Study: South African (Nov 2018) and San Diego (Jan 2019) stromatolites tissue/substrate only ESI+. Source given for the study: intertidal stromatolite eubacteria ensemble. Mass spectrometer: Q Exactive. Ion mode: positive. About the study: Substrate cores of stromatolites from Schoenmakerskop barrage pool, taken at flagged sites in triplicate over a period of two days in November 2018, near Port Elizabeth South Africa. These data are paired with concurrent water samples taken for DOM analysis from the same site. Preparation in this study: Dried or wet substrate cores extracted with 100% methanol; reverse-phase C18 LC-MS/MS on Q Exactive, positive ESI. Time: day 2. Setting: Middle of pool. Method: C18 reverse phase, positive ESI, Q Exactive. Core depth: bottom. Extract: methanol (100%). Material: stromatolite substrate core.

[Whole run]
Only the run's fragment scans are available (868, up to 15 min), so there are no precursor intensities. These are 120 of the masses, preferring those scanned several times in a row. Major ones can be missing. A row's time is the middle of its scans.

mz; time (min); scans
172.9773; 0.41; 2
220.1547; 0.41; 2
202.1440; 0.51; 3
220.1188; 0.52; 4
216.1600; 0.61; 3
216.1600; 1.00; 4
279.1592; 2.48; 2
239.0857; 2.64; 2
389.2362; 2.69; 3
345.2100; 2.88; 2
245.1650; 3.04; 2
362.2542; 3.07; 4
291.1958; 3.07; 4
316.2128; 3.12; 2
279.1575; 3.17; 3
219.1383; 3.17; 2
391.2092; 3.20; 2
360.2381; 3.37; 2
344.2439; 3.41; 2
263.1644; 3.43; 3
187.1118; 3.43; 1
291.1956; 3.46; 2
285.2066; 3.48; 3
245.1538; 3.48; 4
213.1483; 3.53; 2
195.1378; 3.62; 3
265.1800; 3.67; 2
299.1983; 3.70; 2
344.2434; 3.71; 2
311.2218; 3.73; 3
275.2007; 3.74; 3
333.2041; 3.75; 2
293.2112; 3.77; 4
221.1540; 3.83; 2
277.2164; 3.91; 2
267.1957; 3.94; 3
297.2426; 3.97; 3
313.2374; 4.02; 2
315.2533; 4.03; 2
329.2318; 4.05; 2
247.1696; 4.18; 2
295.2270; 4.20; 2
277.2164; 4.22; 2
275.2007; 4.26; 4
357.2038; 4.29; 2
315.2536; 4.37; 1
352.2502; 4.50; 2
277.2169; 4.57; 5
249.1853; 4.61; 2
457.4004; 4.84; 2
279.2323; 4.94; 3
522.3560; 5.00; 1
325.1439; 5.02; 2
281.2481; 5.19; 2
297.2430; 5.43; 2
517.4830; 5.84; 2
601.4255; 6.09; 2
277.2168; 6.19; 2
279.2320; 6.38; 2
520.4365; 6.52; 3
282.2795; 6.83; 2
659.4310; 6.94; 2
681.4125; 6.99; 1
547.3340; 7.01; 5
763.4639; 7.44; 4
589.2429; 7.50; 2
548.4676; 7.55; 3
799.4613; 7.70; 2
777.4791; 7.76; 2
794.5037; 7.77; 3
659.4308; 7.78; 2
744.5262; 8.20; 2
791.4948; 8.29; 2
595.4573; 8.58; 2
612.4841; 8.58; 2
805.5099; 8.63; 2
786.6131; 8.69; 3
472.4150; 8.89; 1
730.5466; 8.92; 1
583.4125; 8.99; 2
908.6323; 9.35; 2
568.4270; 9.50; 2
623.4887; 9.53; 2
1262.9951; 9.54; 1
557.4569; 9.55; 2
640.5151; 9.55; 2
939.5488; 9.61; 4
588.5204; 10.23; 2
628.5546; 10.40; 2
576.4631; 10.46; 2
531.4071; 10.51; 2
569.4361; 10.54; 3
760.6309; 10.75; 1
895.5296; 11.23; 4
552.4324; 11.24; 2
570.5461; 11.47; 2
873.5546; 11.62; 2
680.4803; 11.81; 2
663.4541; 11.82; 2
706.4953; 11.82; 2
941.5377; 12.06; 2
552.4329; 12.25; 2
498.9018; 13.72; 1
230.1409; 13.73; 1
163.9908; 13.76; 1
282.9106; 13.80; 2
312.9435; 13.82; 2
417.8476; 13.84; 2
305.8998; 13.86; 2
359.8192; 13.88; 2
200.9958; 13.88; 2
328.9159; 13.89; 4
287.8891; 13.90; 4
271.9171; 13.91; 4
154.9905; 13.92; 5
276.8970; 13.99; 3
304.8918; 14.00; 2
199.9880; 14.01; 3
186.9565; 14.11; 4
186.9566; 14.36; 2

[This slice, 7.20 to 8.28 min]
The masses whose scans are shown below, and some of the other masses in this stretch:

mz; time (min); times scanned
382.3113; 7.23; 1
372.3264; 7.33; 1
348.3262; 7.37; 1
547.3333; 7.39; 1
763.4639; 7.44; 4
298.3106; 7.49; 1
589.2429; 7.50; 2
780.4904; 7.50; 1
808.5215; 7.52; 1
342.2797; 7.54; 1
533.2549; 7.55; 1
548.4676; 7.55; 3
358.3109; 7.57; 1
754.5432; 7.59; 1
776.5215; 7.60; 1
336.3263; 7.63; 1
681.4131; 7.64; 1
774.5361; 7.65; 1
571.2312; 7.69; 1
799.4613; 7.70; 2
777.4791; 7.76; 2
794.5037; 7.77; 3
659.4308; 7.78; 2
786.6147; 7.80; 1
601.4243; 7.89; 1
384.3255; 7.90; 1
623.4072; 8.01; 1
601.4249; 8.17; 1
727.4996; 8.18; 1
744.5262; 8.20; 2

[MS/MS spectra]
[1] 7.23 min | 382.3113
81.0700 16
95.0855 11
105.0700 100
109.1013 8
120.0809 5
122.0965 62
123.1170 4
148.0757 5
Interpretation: Likely formula C26H39NO ([M+H]+, ion C26H40NO+). Estimated probability 0.96.
Annotated peaks: 81.0700 C6H9+ | 95.0855 C7H11+ | 105.0700 C8H9+ | 109.1013 C8H13+ | 120.0809 C8H10N+ | 122.0965 C8H12N+ | 123.1170 C9H15+ | 148.0757 C9H10NO+

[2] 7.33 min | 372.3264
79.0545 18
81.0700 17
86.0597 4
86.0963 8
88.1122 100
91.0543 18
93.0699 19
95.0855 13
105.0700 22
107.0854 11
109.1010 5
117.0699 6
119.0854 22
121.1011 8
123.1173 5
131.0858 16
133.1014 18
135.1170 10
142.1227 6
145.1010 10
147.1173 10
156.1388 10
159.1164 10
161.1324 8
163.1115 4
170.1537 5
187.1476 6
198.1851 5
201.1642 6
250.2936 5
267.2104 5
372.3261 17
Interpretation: Ion formula C25H42NO+; adduct and structure open. Estimated probability 1.00.
Annotated peaks: 79.0545 C6H7+ | 81.0700 C6H9+ | 86.0597 C4H8NO+ | 86.0963 C5H12N+ | 88.1122 C5H14N+ | 91.0543 C7H7+ | 93.0699 C7H9+ | 95.0855 C7H11+ | 105.0700 C8H9+ | 107.0854 C8H11+ | 109.1010 C8H13+ | 117.0699 C9H9+ | 119.0854 C9H11+ | 121.1011 C9H13+ | 123.1173 C9H15+ | 131.0858 C10H11+ | 133.1014 C10H13+ | 135.1170 C10H15+ | 142.1227 C8H16NO+ | 145.1010 C11H13+ | 147.1173 C11H15+ | 156.1388 C9H18NO+ | 159.1164 C12H15+ | 161.1324 C12H17+ | 163.1115 C11H15O+ | 170.1537 C10H20NO+ | 187.1476 C14H19+ | 198.1851 C12H24NO+ | 201.1642 C15H21+ | 372.3261 precursor
Ranked candidates: amylamine-C20:5, CCC=CCC=CCC=CCC=CCC=CCCCC(=O)NCCCCC as [M+H]+ 0.07 | CCCCCNC(=O)CCCC=CCC=CCC=CC=CC(O)CCCCC as [M+H-H2O]+ (in silico) 0.06 | not listed 0.87

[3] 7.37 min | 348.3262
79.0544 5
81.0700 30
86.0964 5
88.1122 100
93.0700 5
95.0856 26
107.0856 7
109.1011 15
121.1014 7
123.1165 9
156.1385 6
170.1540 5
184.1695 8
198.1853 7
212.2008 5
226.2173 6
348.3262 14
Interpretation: Ion formula C23H42NO+; adduct and structure open. Estimated probability 1.00.
Annotated peaks: 79.0544 C6H7+ | 81.0700 C6H9+ | 86.0964 C5H12N+ | 88.1122 C5H14N+ | 93.0700 C7H9+ | 95.0856 C7H11+ | 107.0856 C8H11+ | 109.1011 C8H13+ | 121.1014 C9H13+ | 123.1165 C9H15+ | 156.1385 C9H18NO+ | 170.1540 C10H20NO+ | 184.1695 C11H22NO+ | 198.1853 C12H24NO+ | 212.2008 C13H26NO+ | 226.2173 C14H28NO+ | 348.3262 precursor

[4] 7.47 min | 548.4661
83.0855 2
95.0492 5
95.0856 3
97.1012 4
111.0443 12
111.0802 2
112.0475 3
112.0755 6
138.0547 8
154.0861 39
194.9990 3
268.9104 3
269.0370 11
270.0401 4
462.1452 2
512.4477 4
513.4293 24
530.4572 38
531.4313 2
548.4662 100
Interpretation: Ion formula C34H62NO4+; adduct and structure open. Estimated probability 0.91.
Annotated peaks: 83.0855 C6H11+ | 95.0492 C6H7O+ | 95.0856 C7H11+ | 97.1012 C7H13+ | 111.0443 C6H7O2+ | 111.0802 C7H11O+ | 112.0755 C6H10NO+ | 138.0547 C7H8NO2+ | 154.0861 C8H12NO2+ | 512.4477 C34H58NO2+ loss of 2 H2O | 513.4293 C34H57O3+ loss of H2O + NH3 | 530.4572 C34H60NO3+ loss of H2O | 548.4662 precursor

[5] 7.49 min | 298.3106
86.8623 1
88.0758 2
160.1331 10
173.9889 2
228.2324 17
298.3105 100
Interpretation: [M+H]+ of C19H39NO; probably amylamine-C14:0, CCCCCCCCCCCCCC(=O)NCCCCC or a near isomer. Estimated probability 0.74.
Annotated peaks: 88.0758 C4H10NO+ | 228.2324 C14H30NO+ loss of C5H10 | 298.3105 precursor
Ranked candidates for C19H39NO [M+H]+: amylamine-C14:0, CCCCCCCCCCCCCC(=O)NCCCCC 0.10 | not listed 0.90

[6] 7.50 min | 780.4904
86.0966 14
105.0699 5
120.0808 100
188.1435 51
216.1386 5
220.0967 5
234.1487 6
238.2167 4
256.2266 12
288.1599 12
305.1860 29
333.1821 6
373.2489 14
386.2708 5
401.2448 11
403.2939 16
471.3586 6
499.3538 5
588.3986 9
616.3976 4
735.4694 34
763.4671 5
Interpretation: Likely formula C43H62N4O8 ([M+NH4]+, ion C43H66N5O8+). Estimated probability 0.96. Likely class: Peptidomimetics.
Annotated peaks: 86.0966 C5H12N+ | 105.0699 C8H9+ | 120.0808 C8H10N+ | 188.1435 C13H18N+ | 216.1386 C14H18NO+ | 220.0967 C12H14NO3+ | 234.1487 C14H20NO2+ | 238.2167 C15H28NO+ | 256.2266 C15H30NO2+ | 288.1599 C17H22NO3+ | 305.1860 C17H25N2O3+ | 333.1821 C18H25N2O4+ | 373.2489 C22H33N2O3+ | 386.2708 C24H36NO3+ | 401.2448 C23H33N2O4+ | 471.3586 C29H47N2O3+ | 499.3538 C30H47N2O4+ | 588.3986 C28H54N5O8+ | 735.4694 C42H63N4O7+ loss of CH3NO | 763.4671 C43H63N4O8+ loss of NH3

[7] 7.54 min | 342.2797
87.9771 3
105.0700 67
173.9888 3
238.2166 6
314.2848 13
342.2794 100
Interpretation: Ion formula C23H36NO+; adduct and structure open. Estimated probability 0.95.
Annotated peaks: 105.0700 C8H9+ | 238.2166 C15H28NO+ | 314.2848 C22H36N+ loss of CO | 342.2794 precursor

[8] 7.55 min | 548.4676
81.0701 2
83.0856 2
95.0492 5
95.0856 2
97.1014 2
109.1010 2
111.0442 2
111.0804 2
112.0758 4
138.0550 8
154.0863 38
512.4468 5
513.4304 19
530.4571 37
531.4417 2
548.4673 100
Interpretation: Ion formula C34H62NO4+; adduct and structure open. Estimated probability 0.91.
Annotated peaks: 81.0701 C6H9+ | 83.0856 C6H11+ | 95.0492 C6H7O+ | 95.0856 C7H11+ | 97.1014 C7H13+ | 109.1010 C8H13+ | 111.0442 C6H7O2+ | 111.0804 C7H11O+ | 112.0758 C6H10NO+ | 138.0550 C7H8NO2+ | 154.0863 C8H12NO2+ | 512.4468 C34H58NO2+ loss of 2 H2O | 513.4304 C34H57O3+ loss of H2O + NH3 | 530.4571 C34H60NO3+ loss of H2O | 531.4417 C34H59O4+ loss of NH3 | 548.4673 precursor

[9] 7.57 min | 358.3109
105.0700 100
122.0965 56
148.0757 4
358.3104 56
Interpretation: Likely formula C24H39NO ([M+H]+, ion C24H40NO+). Estimated probability 0.97.
Annotated peaks: 105.0700 C8H9+ | 122.0965 C8H12N+ | 148.0757 C9H10NO+ | 358.3104 precursor

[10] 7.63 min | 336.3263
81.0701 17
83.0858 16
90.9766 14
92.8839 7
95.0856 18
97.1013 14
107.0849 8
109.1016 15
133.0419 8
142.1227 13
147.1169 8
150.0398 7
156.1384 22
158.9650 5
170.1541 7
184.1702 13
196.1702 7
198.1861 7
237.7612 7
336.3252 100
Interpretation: Ion formula C22H42NO+; adduct and structure open. Estimated probability 0.98.
Annotated peaks: 81.0701 C6H9+ | 83.0858 C6H11+ | 95.0856 C7H11+ | 97.1013 C7H13+ | 107.0849 C8H11+ | 109.1016 C8H13+ | 142.1227 C8H16NO+ | 147.1169 C11H15+ | 156.1384 C9H18NO+ | 170.1541 C10H20NO+ | 184.1702 C11H22NO+ | 196.1702 C12H22NO+ | 198.1861 C12H24NO+ | 336.3252 precursor
Ranked candidates for C22H41NO [M+H]+: N-butyloctadeca-9,12-dienamide, CCCCCC=CCC=CCCCCCCCC(=O)NCCCC 0.14 | N-pentylheptadeca-9,12-dienamide, CCCCC=CCC=CCCCCCCCC(=O)NCCCCC 0.11 | not listed 0.75

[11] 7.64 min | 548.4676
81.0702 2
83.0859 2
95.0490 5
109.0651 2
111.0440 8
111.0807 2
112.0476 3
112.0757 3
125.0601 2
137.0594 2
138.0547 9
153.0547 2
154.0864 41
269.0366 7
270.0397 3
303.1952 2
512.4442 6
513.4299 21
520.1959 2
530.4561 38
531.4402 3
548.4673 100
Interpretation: Ion formula C34H62NO4+; adduct and structure open. Estimated probability 0.91.
Annotated peaks: 81.0702 C6H9+ | 83.0859 C6H11+ | 95.0490 C6H7O+ | 109.0651 C7H9O+ | 111.0440 C6H7O2+ | 111.0807 C7H11O+ | 112.0757 C6H10NO+ | 125.0601 C7H9O2+ | 137.0594 C8H9O2+ | 138.0547 C7H8NO2+ | 153.0547 C8H9O3+ | 154.0864 C8H12NO2+ | 513.4299 C34H57O3+ loss of H2O + NH3 | 530.4561 C34H60NO3+ loss of H2O | 531.4402 C34H59O4+ loss of NH3 | 548.4673 precursor

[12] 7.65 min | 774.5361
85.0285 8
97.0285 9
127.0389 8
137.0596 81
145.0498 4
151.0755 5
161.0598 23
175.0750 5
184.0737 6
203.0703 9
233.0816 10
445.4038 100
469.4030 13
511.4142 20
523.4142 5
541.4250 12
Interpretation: By mass alone: 127.0389 C6H7O3+, 97.0285 C5H5O2+, 85.0285 C4H5O2+.

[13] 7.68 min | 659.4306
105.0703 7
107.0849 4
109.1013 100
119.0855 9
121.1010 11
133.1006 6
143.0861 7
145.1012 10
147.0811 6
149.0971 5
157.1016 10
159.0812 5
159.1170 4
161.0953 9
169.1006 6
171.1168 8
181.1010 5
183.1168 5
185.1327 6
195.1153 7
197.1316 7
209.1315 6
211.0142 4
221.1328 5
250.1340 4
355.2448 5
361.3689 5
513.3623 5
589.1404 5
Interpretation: Level 3: C42H58O6 | [M+H]+ | Fucoxanthin or isomer | CC(=O)OC1CC(C)(C)C(=C=CC(C)=CC=CC(C)=CC=CC=C(C)C=CC=C(C)C(=O)CC23OC2(C)CC(O)CC3(C)C)C(C)(O)C1.
Annotated peaks: 105.0703 C8H9+ | 107.0849 C8H11+ | 109.1013 C8H13+ | 119.0855 C9H11+ | 121.1010 C9H13+ | 133.1006 C10H13+ | 143.0861 C11H11+ | 145.1012 C11H13+ | 147.0811 C10H11O+ | 149.0971 C10H13O+ | 157.1016 C12H13+ | 159.0812 C11H11O+ | 159.1170 C12H15+ | 161.0953 C11H13O+ | 169.1006 C13H13+ | 171.1168 C13H15+ | 183.1168 C14H15+ | 185.1327 C14H17+ | 221.1328 C17H17+

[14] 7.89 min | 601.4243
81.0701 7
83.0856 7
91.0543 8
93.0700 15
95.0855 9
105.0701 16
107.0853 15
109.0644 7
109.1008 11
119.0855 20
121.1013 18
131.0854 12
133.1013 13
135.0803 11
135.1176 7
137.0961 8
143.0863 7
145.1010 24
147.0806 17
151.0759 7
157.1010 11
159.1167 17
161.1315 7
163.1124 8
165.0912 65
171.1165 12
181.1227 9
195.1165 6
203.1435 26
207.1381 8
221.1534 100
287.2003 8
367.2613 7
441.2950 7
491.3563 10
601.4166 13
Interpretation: Ion formula C40H57O4+; adduct and structure open. Estimated probability 1.00.
Annotated peaks: 81.0701 C6H9+ | 83.0856 C6H11+ | 91.0543 C7H7+ | 93.0700 C7H9+ | 95.0855 C7H11+ | 105.0701 C8H9+ | 107.0853 C8H11+ | 109.0644 C7H9O+ | 109.1008 C8H13+ | 119.0855 C9H11+ | 121.1013 C9H13+ | 131.0854 C10H11+ | 133.1013 C10H13+ | 135.0803 C9H11O+ | 135.1176 C10H15+ | 137.0961 C9H13O+ | 143.0863 C11H11+ | 145.1010 C11H13+ | 147.0806 C10H11O+ | 151.0759 C9H11O2+ | 157.1010 C12H13+ | 159.1167 C12H15+ | 163.1124 C11H15O+ | 165.0912 C10H13O2+ | 171.1165 C13H15+ | 181.1227 C11H17O2+ | 195.1165 C15H15+ | 203.1435 C14H19O+ | 207.1381 C13H19O2+ | 221.1534 C14H21O2+ | 287.2003 C19H27O2+

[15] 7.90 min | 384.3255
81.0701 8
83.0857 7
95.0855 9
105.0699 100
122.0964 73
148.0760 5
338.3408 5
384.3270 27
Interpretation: Likely formula C26H41NO ([M+H]+, ion C26H42NO+). Estimated probability 0.75. Likely class: Fatty Acyls.
Annotated peaks: 81.0701 C6H9+ | 83.0857 C6H11+ | 95.0855 C7H11+ | 105.0699 C8H9+ | 122.0964 C8H12N+ | 148.0760 C9H10NO+ | 384.3270 precursor

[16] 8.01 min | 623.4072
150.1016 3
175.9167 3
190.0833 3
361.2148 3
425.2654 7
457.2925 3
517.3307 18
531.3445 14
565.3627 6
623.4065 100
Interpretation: Likely formula C40H56O4 ([M+Na]+, ion C40H56NaO4+). Estimated probability 0.91. Likely class: Prenol lipids.
Annotated peaks: 361.2148 C23H30NaO2+ | 425.2654 C25H38NaO4+ | 531.3445 C33H48NaO4+ loss of C7H8 | 623.4065 precursor
Ranked candidates for C40H56O4 [M+Na]+: violaxanthin, CC(C=CC=C(C)C=CC12OC1(C)CC(O)CC2(C)C)=CC=CC=C(C)C=CC=C(C)C=CC12OC1(C)CC(O)CC2(C)C 0.06 | capsorubin, CC(C=CC=C(C)C=CC(=O)C1(C)CC(O)CC1(C)C)=CC=CC=C(C)C=CC=C(C)C=CC(=O)C1(C)CC(O)CC1(C)C 0.05 | 9'-cis-neoxanthin, CC(C=C=C1C(C)(C)CC(O)CC1(C)O)=CC=CC(C)=CC=CC=C(C)C=CC=C(C)C=CC12OC1(C)CC(O)CC2(C)C 0.04 | not listed 0.85

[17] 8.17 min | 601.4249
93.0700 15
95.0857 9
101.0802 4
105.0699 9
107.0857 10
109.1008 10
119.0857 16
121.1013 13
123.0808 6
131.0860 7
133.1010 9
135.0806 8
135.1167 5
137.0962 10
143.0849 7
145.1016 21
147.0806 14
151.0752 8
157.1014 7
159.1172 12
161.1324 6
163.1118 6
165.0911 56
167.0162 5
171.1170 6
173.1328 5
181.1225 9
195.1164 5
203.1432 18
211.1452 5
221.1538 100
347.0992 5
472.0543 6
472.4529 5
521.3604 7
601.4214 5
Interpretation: Ion formula C40H57O4+; adduct and structure open. Estimated probability 1.00.
Annotated peaks: 93.0700 C7H9+ | 95.0857 C7H11+ | 105.0699 C8H9+ | 107.0857 C8H11+ | 109.1008 C8H13+ | 119.0857 C9H11+ | 121.1013 C9H13+ | 123.0808 C8H11O+ | 131.0860 C10H11+ | 133.1010 C10H13+ | 135.0806 C9H11O+ | 135.1167 C10H15+ | 137.0962 C9H13O+ | 143.0849 C11H11+ | 145.1016 C11H13+ | 147.0806 C10H11O+ | 151.0752 C9H11O2+ | 157.1014 C12H13+ | 159.1172 C12H15+ | 161.1324 C12H17+ | 163.1118 C11H15O+ | 165.0911 C10H13O2+ | 171.1170 C13H15+ | 173.1328 C13H17+ | 181.1225 C11H17O2+ | 195.1164 C15H15+ | 203.1432 C14H19O+ | 221.1538 C14H21O2+ | 601.4214 precursor

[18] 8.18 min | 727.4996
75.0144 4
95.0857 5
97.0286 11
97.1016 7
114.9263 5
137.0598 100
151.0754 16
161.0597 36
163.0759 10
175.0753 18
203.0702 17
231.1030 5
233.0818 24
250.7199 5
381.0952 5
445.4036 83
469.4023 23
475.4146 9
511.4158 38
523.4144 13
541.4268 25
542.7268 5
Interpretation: By mass alone: 97.1016 C7H13+, 97.0286 C5H5O2+.

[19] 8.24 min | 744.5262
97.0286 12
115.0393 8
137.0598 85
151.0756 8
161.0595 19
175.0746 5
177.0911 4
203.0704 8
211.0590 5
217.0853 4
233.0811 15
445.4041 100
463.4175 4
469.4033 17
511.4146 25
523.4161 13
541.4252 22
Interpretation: Best ion formula, uncertain: C40H74NO11+. Estimated probability 0.68.
Annotated peaks: 97.0286 C5H5O2+ | 115.0393 C5H7O3+ | 137.0598 C8H9O2+ | 151.0756 C9H11O2+ | 161.0595 C10H9O2+ | 175.0746 C11H11O2+ | 177.0911 C11H13O2+ | 203.0704 C12H11O3+ | 217.0853 C13H13O3+ | 233.0811 C13H13O4+ | 445.4041 C30H53O2+

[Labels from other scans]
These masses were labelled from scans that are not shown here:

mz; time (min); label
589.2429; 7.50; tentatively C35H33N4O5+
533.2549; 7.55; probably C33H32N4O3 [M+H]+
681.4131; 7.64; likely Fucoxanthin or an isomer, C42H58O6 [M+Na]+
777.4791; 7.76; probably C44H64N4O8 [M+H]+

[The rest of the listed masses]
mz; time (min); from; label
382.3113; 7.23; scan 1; probably C26H39NO [M+H]+
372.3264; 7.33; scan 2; C25H42NO+
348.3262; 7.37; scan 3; C23H42NO+
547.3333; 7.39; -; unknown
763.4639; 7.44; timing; probably [M+H]+ of the molecule that gives 780.4904 (C43H62N4O8)
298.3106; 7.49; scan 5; likely amylamine-C14:0 or an isomer, C19H39NO [M+H]+
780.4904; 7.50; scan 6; probably C43H62N4O8 [M+NH4]+
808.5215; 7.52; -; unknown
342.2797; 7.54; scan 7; C23H36NO+
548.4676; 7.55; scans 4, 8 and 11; C34H62NO4+
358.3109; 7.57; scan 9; probably C24H39NO [M+H]+
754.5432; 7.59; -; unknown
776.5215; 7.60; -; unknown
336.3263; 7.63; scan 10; C22H42NO+
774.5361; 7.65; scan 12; unknown
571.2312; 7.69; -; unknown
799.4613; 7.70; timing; probably [M+Na]+ of the molecule that gives 777.4791 (C44H64N4O8)
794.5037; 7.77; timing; probably [M+NH4]+ of the molecule that gives 777.4791 (C44H64N4O8)
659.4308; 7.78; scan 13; tentatively Fucoxanthin or an isomer, C42H58O6 [M+H]+
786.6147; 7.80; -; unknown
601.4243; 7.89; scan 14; C40H57O4+
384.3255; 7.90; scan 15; probably C26H41NO [M+H]+
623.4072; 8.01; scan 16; probably C40H56O4 [M+Na]+
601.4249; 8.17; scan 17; C40H57O4+
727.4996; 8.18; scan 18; unknown
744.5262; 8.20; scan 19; tentatively C40H74NO11+

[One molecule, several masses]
- At 7.50 min, 2 masses probably come from one molecule, C43H62N4O8: 780.4904 [M+NH4]+ and 763.4639 [M+H]+.
- At 7.76 min, 3 masses probably come from one molecule, C44H64N4O8: 777.4791 [M+H]+, 799.4613 [M+Na]+ and 794.5037 [M+NH4]+.